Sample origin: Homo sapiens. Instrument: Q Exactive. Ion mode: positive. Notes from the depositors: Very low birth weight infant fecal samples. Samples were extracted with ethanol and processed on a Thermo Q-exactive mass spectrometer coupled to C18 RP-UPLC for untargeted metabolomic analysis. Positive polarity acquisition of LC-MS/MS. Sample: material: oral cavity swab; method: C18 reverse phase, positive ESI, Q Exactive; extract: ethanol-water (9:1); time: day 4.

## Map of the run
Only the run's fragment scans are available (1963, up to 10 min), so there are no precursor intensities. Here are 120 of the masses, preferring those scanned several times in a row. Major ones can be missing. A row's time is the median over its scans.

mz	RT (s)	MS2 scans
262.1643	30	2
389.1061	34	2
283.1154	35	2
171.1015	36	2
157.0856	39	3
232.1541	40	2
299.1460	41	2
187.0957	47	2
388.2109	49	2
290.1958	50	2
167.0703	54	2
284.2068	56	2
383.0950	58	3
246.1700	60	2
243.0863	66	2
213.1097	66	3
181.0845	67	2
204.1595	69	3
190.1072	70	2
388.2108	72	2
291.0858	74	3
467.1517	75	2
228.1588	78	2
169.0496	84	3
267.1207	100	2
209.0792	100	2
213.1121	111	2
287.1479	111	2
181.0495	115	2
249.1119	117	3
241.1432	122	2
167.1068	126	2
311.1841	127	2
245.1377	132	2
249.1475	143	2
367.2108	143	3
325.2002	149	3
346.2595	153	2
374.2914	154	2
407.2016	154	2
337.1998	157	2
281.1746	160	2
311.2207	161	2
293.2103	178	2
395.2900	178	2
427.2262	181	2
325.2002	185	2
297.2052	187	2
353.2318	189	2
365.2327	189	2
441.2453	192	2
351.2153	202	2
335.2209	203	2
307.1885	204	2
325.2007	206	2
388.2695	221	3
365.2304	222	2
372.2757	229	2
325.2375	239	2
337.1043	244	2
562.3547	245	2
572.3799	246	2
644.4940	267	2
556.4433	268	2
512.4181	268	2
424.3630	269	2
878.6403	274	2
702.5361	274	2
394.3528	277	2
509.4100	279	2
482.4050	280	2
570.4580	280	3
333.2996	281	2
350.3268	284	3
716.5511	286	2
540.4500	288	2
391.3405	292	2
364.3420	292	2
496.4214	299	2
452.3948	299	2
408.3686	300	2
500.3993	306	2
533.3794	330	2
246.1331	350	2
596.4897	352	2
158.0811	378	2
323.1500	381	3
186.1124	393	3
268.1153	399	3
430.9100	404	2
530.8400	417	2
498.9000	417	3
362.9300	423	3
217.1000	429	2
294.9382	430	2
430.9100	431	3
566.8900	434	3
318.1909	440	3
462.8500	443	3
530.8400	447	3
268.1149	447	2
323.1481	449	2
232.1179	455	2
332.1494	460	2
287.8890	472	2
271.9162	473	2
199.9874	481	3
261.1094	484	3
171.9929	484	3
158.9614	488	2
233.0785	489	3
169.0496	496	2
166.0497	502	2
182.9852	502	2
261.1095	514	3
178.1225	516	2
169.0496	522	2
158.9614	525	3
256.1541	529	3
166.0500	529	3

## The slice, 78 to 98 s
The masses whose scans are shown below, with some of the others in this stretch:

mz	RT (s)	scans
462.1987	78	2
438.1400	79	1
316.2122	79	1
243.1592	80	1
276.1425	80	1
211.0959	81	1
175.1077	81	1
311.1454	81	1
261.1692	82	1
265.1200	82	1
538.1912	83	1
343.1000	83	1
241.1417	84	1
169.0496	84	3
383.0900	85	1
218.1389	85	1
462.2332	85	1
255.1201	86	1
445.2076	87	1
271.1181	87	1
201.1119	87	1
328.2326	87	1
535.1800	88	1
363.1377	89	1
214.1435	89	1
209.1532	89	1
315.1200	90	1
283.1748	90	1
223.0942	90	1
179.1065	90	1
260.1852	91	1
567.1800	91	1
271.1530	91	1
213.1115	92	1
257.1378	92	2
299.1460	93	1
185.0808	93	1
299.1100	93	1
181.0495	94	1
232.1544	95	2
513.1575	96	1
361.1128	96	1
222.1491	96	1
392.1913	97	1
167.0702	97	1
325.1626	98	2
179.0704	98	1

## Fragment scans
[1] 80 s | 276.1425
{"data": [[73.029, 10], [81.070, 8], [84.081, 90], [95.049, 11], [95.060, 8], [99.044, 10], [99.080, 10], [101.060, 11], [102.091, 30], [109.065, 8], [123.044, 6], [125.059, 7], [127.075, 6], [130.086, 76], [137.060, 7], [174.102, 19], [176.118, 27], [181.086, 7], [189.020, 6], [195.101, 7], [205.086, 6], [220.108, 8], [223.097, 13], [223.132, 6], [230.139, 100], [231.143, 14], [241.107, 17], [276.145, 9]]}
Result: Likely formula C12H21NO6 ([M+H]+, ion C12H22NO6+). (p = 0.83). Likely class: Carboxylic acids and derivatives.
Peaks:
- 73.029 C3H5O2+
- 81.070 C6H9+
- 84.081 C5H10N+
- 95.049 C6H7O+
- 99.044 C5H7O2+
- 99.080 C6H11O+
- 101.060 C5H9O2+
- 102.091 C5H12NO+
- 109.065 C7H9O+
- 123.044 C7H7O2+
- 125.059 C7H9O2+
- 127.075 C7H11O2+
- 130.086 C6H12NO2+
- 137.060 C8H9O2+
- 181.086 C10H13O3+
- 195.101 C11H15O3+
- 205.086 C12H13O3+
- 223.097 C12H15O4+ (2 H2O + NH3 lost)
- 230.139 C11H20NO4+ (CH2O2 lost)
- 241.107 C12H17O5+ (H2O + NH3 lost)
- 276.145 C12H22NO6+ (precursor)

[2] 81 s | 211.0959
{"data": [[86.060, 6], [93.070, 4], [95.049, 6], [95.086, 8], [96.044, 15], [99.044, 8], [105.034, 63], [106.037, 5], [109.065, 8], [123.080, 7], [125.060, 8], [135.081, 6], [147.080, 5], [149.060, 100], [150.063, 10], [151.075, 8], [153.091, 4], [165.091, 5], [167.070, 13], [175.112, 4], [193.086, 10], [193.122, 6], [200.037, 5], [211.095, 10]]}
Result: Likely 2-(2-Hydroxyethoxy)ethyl benzoate, O=C(OCCOCCO)c1ccccc1 (C11H14O4, [M+H]+). (p = 0.71).
Peaks:
- 93.070 C7H9+
- 95.049 C6H7O+
- 95.086 C7H11+
- 99.044 C5H7O2+
- 105.034 C7H5O+ benzoyl
- 109.065 C7H9O+
- 125.060 C7H9O2+ (C4H6O2 lost)
- 147.080 C10H11O+ (CH2O2 + H2O lost)
- 149.060 C9H9O2+ (*CCOC(=O)c1ccccc1)
- 151.075 C9H11O2+ (*CCOC(=O)c1ccccc1)
- 153.091 C9H13O2+ (C2H2O2 lost)
- 165.091 C10H13O2+ (CH2O2 lost)
- 167.070 C9H11O3+ (C2H4O lost)
- 193.086 C11H13O3+ (H2O lost)
- 211.095 C11H15O4+ (precursor)
Chance of each structure for C11H14O4 [M+H]+:
- 0.71 2-(2-Hydroxyethoxy)ethyl benzoate, O=C(OCCOCCO)c1ccccc1
- 0.29 none of these

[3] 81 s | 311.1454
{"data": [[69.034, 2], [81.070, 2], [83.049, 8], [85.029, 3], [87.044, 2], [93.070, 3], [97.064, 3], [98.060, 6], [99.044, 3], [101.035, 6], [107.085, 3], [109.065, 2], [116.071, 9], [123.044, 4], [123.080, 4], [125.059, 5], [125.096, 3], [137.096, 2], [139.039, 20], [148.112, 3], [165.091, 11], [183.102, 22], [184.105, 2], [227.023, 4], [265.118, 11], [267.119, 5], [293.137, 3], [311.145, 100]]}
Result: Tentative composition C14H24NaO6+. This scan alone may not settle the call. (p = 0.75).
Peaks:
- 69.034 C4H5O+
- 81.070 C6H9+
- 83.049 C5H7O+
- 85.029 C4H5O2+
- 87.044 C4H7O2+
- 93.070 C7H9+
- 97.064 C6H9O+
- 99.044 C5H7O2+
- 107.085 C8H11+
- 109.065 C7H9O+
- 123.044 C7H7O2+
- 125.059 C7H9O2+
- 137.096 C9H13O+
- 139.039 C7H7O3+
- 165.091 C10H13O2+
- 183.102 C10H15O3+
- 267.119 C12H20NaO5+ (C2H4O lost)
- 293.137 C14H22NaO5+ (H2O lost)
- 311.145 C14H24NaO6+ (precursor)

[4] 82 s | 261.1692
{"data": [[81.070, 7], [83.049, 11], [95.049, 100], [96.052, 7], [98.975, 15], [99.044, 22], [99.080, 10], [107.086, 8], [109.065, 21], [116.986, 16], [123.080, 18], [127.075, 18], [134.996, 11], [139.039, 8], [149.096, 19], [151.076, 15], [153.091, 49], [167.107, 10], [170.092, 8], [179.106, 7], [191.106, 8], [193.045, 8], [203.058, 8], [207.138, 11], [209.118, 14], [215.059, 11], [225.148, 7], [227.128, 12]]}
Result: Tentative composition C13H25O5+. (p = 0.61).
Peaks:
- 81.070 C6H9+
- 83.049 C5H7O+
- 95.049 C6H7O+
- 99.044 C5H7O2+
- 99.080 C6H11O+
- 107.086 C8H11+
- 109.065 C7H9O+
- 127.075 C7H11O2+
- 139.039 C7H7O3+
- 149.096 C10H13O+
- 167.107 C10H15O2+
- 179.106 C11H15O2+
- 191.106 C12H15O2+
- 207.138 C13H19O2+ (3 H2O lost)
- 209.118 C12H17O3+
- 225.148 C13H21O3+ (2 H2O lost)
- 227.128 C12H19O4+

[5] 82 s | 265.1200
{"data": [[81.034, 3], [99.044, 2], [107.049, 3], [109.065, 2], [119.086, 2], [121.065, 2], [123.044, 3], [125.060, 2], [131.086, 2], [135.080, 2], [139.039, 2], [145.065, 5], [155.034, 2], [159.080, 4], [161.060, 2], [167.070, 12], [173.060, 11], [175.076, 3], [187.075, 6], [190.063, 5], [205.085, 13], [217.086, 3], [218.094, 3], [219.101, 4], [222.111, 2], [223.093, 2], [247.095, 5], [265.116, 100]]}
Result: Tentative composition C13H17N2O4+. (p = 0.57).
Peaks:
- 81.034 C5H5O+
- 99.044 C5H7O2+
- 107.049 C7H7O+
- 109.065 C7H9O+
- 119.086 C9H11+
- 121.065 C8H9O+
- 123.044 C7H7O2+
- 125.060 C7H9O2+
- 131.086 C10H11+
- 139.039 C7H7O3+
- 145.065 C10H9O+
- 155.034 C7H7O4+
- 159.080 C11H11O+
- 161.060 C10H9O2+
- 167.070 C9H11O3+ (C4H6N2O lost)
- 173.060 C11H9O2+ (C2H8N2O2 lost)
- 175.076 C11H11O2+ (C2H6N2O2 lost)
- 187.075 C12H11O2+ (CH6N2O2 lost)
- 190.063 C11H10O3+•
- 205.085 C12H13O3+ (CH4N2O lost)
- 265.116 C13H17N2O4+ (precursor)

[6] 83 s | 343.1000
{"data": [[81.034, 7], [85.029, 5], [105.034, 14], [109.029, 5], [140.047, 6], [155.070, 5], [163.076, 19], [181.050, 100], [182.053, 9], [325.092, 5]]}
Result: Tentatively COc1cc(C(=O)OCC2OC(O)C(O)C(O)C2O)cc(OC)c1O or a related isomer (C15H20O10, [M+H-H2O]+). (p = 0.55). Likely class: Tannins.
Peaks:
- 81.034 C5H5O+
- 85.029 C4H5O2+
- 105.034 C7H5O+
- 109.029 C6H5O2+
- 155.070 C8H11O3+
- 163.076 C10H11O2+
- 181.050 C9H9O4+
- 325.092 C15H17O8+ (H2O lost)

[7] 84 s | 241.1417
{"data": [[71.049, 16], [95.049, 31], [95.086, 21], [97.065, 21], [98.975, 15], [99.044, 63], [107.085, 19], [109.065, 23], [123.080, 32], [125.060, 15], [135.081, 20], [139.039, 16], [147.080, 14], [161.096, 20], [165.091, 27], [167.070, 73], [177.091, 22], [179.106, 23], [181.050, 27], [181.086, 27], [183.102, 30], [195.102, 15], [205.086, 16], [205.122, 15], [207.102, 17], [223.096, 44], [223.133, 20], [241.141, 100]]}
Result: Fragments with one fitting formula: 107.085 C8H11+, 95.086 C7H11+, 71.049 C4H7O+.

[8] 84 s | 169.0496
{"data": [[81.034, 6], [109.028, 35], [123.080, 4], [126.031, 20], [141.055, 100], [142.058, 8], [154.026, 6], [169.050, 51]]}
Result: Likely formula C8H8O4 ([M+H]+, ion C8H9O4+). (p = 0.83).
Peaks:
- 81.034 C5H5O+ (C3H4O3 lost)
- 109.028 C6H5O2+ (C2H4O2 lost)
- 126.031 C6H6O3+•
- 141.055 C7H9O3+ (CO lost)
- 169.050 C8H9O4+ (precursor)

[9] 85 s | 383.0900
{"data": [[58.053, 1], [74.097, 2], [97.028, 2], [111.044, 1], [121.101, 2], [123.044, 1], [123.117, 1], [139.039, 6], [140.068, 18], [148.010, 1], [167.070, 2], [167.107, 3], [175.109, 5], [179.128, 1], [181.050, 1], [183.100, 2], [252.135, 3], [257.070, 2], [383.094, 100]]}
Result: Fragments with one fitting formula: 123.117 C9H15+, 74.097 C4H12N+.

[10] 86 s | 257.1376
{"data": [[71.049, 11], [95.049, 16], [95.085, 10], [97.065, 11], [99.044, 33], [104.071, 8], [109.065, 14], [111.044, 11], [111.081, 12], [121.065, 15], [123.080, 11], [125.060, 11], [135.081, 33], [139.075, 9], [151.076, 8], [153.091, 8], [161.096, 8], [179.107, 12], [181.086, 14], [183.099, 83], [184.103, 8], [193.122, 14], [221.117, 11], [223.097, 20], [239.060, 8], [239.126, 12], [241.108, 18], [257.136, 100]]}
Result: Mass differences fit H2O to 239.126, 2 H2O to 221.117, CH2O2 + H2O to 193.122, C6H10O4 to 111.081. Fragments with one fitting formula: 125.060 C7H9O2+, 104.071 C4H10NO2+, 95.085 C7H11+, 71.049 C4H7O+.

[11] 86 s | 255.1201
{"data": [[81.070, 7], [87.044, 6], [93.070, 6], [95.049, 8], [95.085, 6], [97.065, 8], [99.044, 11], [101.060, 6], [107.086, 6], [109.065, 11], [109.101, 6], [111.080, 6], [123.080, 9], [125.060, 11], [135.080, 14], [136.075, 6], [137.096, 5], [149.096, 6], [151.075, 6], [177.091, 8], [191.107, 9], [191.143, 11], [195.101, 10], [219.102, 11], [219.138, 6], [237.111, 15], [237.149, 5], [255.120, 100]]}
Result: Likely formula C11H20O5 ([M+Na]+, ion C11H20NaO5+). This scan alone may not settle the call. (p = 0.77).
Peaks:
- 81.070 C6H9+
- 87.044 C4H7O2+
- 93.070 C7H9+
- 95.049 C6H7O+
- 95.085 C7H11+
- 97.065 C6H9O+
- 99.044 C5H7O2+
- 101.060 C5H9O2+
- 107.086 C8H11+
- 109.065 C7H9O+
- 109.101 C8H13+
- 111.080 C7H11O+
- 125.060 C7H9O2+
- 137.096 C9H13O+
- 149.096 C10H13O+
- 151.075 C9H11O2+
- 177.091 C11H13O2+
- 195.101 C11H15O3+
- 237.111 C11H18NaO4+ (H2O lost)
- 255.120 C11H20NaO5+ (precursor)

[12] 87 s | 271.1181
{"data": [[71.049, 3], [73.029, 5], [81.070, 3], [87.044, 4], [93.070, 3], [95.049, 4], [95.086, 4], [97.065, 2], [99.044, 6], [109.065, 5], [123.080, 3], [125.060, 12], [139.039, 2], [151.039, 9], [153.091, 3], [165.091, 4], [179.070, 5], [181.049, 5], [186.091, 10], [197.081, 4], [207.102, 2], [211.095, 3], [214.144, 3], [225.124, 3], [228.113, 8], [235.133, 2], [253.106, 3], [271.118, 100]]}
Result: Mass differences fit HNCO to 228.113, C6H10O4 to 125.060, C6H10O5 to 109.065, C6H8O6 to 95.086. Fragments with one fitting formula: 95.086 C7H11+, 93.070 C7H9+, 87.044 C4H7O2+, 81.070 C6H9+, 73.029 C3H5O2+, 71.049 C4H7O+.

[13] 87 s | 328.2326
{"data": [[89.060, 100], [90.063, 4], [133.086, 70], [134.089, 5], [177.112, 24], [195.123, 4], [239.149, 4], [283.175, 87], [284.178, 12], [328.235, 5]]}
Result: Tentatively CCOCCOCCOCCOCCOCCOCCO (C14H30O7, [M+NH4]+). (p = 0.62).
Peaks:
- 89.060 C4H9O2+
- 177.112 C8H17O4+
- 195.123 C8H19O5+
- 239.149 C10H23O6+ (C4H11NO lost)
- 283.175 C12H27O7+ (C2H7N lost)
- 328.235 C14H34NO7+ (precursor)
Chance of each structure for C14H30O7 [M+NH4]+:
- 0.62 CCOCCOCCOCCOCCOCCOCCO
- 0.38 none of these

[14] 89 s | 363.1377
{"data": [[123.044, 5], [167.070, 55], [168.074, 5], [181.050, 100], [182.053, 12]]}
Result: Tentative composition C18H20FN2O5+. (p = 0.51).
Peaks:
- 123.044 C7H7O2+

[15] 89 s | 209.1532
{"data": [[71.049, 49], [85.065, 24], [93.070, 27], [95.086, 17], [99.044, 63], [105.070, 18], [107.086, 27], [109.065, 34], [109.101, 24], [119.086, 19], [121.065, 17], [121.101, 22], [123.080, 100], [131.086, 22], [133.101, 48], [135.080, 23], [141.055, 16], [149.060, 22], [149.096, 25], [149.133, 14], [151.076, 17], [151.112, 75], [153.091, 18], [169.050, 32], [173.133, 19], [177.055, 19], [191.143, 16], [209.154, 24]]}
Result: Likely formula C13H20O2 ([M+H]+, ion C13H21O2+). (p = 0.85).
Peaks:
- 71.049 C4H7O+
- 85.065 C5H9O+
- 93.070 C7H9+
- 95.086 C7H11+
- 99.044 C5H7O2+
- 105.070 C8H9+
- 107.086 C8H11+
- 109.065 C7H9O+
- 109.101 C8H13+
- 119.086 C9H11+ (C4H10O2 lost)
- 121.065 C8H9O+ (C5H12O lost)
- 131.086 C10H11+
- 149.096 C10H13O+ (C3H8O lost)
- 149.133 C11H17+ (C2H4O2 lost)
- 151.076 C9H11O2+ (C4H10 lost)
- 151.112 C10H15O+ (C3H6O lost)
- 153.091 C9H13O2+ (C4H8 lost)
- 173.133 C13H17+ (2 H2O lost)
- 191.143 C13H19O+ (H2O lost)
- 209.154 C13H21O2+ (precursor)

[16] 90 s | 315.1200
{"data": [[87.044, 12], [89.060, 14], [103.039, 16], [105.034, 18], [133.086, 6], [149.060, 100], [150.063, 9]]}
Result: Tentative composition C16H20NaO5+. This ion alone may not settle the call. (p = 0.86).
Peaks:
- 87.044 C4H7O2+
- 89.060 C4H9O2+
- 103.039 C4H7O3+
- 105.034 C7H5O+
- 149.060 C9H9O2+

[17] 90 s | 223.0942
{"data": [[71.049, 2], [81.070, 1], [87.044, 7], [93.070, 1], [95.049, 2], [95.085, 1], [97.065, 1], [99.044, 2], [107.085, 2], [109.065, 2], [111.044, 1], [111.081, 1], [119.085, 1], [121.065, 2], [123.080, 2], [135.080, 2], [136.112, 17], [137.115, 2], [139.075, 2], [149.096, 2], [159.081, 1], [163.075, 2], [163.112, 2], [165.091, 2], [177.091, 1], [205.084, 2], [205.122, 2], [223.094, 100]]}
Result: Tentative composition C10H16NaO4+.

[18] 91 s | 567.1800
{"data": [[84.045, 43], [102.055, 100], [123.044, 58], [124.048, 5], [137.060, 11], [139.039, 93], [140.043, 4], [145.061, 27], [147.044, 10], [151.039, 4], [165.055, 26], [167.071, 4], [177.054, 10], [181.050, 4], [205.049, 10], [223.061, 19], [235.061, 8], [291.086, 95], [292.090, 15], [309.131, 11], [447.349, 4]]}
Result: Fragments with one fitting formula: 102.055 C4H8NO2+, 84.045 C4H6NO+. Candidate ion formulas, none certain: C25H31N2O13+, score 0.08.

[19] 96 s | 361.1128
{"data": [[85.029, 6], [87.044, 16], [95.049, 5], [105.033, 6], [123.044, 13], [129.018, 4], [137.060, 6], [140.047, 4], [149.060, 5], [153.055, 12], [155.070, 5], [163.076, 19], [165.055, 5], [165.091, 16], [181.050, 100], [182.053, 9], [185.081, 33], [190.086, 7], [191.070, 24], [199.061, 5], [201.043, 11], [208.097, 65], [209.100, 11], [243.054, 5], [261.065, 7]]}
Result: Tentative composition C15H21O10+. This ion alone may not settle the call. (p = 0.90).
Peaks:
- 85.029 C4H5O2+
- 87.044 C4H7O2+
- 95.049 C6H7O+
- 105.033 C7H5O+
- 123.044 C7H7O2+
- 129.018 C5H5O4+
- 137.060 C8H9O2+
- 149.060 C9H9O2+
- 153.055 C8H9O3+
- 155.070 C8H11O3+
- 163.076 C10H11O2+
- 165.055 C9H9O3+
- 165.091 C10H13O2+
- 181.050 C9H9O4+
- 185.081 C9H13O4+
- 191.070 C11H11O3+
- 199.061 C9H11O5+

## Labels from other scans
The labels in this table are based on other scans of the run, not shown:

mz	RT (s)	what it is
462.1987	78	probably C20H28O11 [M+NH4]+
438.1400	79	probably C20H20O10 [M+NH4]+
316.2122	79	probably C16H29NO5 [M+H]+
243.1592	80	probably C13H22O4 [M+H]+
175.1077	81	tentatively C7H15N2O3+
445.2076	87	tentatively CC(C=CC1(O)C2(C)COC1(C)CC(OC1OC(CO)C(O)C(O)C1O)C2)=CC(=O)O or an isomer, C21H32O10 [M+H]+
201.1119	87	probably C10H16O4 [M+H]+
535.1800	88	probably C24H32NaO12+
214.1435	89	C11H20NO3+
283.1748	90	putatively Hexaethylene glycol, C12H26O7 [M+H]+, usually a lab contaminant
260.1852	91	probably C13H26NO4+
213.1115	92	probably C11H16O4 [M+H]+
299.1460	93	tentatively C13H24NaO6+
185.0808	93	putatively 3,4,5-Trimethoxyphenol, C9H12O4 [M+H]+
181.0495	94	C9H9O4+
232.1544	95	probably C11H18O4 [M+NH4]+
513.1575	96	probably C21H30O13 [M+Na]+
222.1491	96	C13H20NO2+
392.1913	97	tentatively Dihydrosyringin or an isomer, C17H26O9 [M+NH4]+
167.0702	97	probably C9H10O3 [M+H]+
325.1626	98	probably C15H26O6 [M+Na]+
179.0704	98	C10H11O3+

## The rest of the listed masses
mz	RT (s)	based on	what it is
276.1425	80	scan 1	probably C12H21NO6 [M+H]+
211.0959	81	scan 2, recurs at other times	likely 2-(2-Hydroxyethoxy)ethyl benzoate, C11H14O4 [M+H]+, usually a lab contaminant (perhaps background, or a peak's tail)
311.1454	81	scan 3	tentatively C14H24NaO6+
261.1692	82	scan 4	tentatively C13H25O5+
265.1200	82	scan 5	tentatively C13H17N2O4+
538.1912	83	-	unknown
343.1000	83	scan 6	tentatively COc1cc(C(=O)OCC2OC(O)C(O)C(O)C2O)cc(OC)c1O or an isomer, C15H20O10 [M+H-H2O]+
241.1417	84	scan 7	unknown
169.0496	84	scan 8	probably C8H8O4 [M+H]+
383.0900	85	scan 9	unknown
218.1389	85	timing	probably [M+NH4]+ of the molecule that gives 201.1119 (C10H16O4)
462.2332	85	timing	probably [M+NH4]+ of the molecule that gives 445.2076 (C21H32O10)
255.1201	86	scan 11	probably C11H20O5 [M+Na]+
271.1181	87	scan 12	unknown
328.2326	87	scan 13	tentatively CCOCCOCCOCCOCCOCCOCCO, C14H30O7 [M+NH4]+, usually a lab contaminant
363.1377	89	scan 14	tentatively C18H20FN2O5+
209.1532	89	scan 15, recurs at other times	probably C13H20O2 [M+H]+ (perhaps background, or a peak's tail)
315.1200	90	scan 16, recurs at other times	tentatively C16H20NaO5+ (perhaps background, or a peak's tail)
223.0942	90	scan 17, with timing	probably [M+Na]+ of the molecule that gives 201.1119 (C10H16O4)
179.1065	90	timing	probably [M+H-2H2O]+ of the molecule that gives 232.1544 (C11H18O4)
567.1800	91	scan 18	unknown
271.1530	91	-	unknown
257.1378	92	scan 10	unknown
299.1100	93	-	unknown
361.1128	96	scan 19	tentatively C15H21O10+

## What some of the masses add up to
- At 87 s, 2 masses probably come from one molecule, tentatively CC(C=CC1(O)C2(C)COC1(C)CC(OC1OC(CO)C(O)C(O)C1O)C2)=CC(=O)O or an isomer (C21H32O10): 445.2076 [M+H]+ and 462.2332 [M+NH4]+.
- At 87 s, 3 masses probably come from one molecule, C10H16O4: 201.1119 [M+H]+, 223.0942 [M+Na]+ and 218.1389 [M+NH4]+.
- At 95 s, 2 masses probably come from one molecule, C11H18O4: 232.1544 [M+NH4]+ and 179.1065 [M+H-2H2O]+.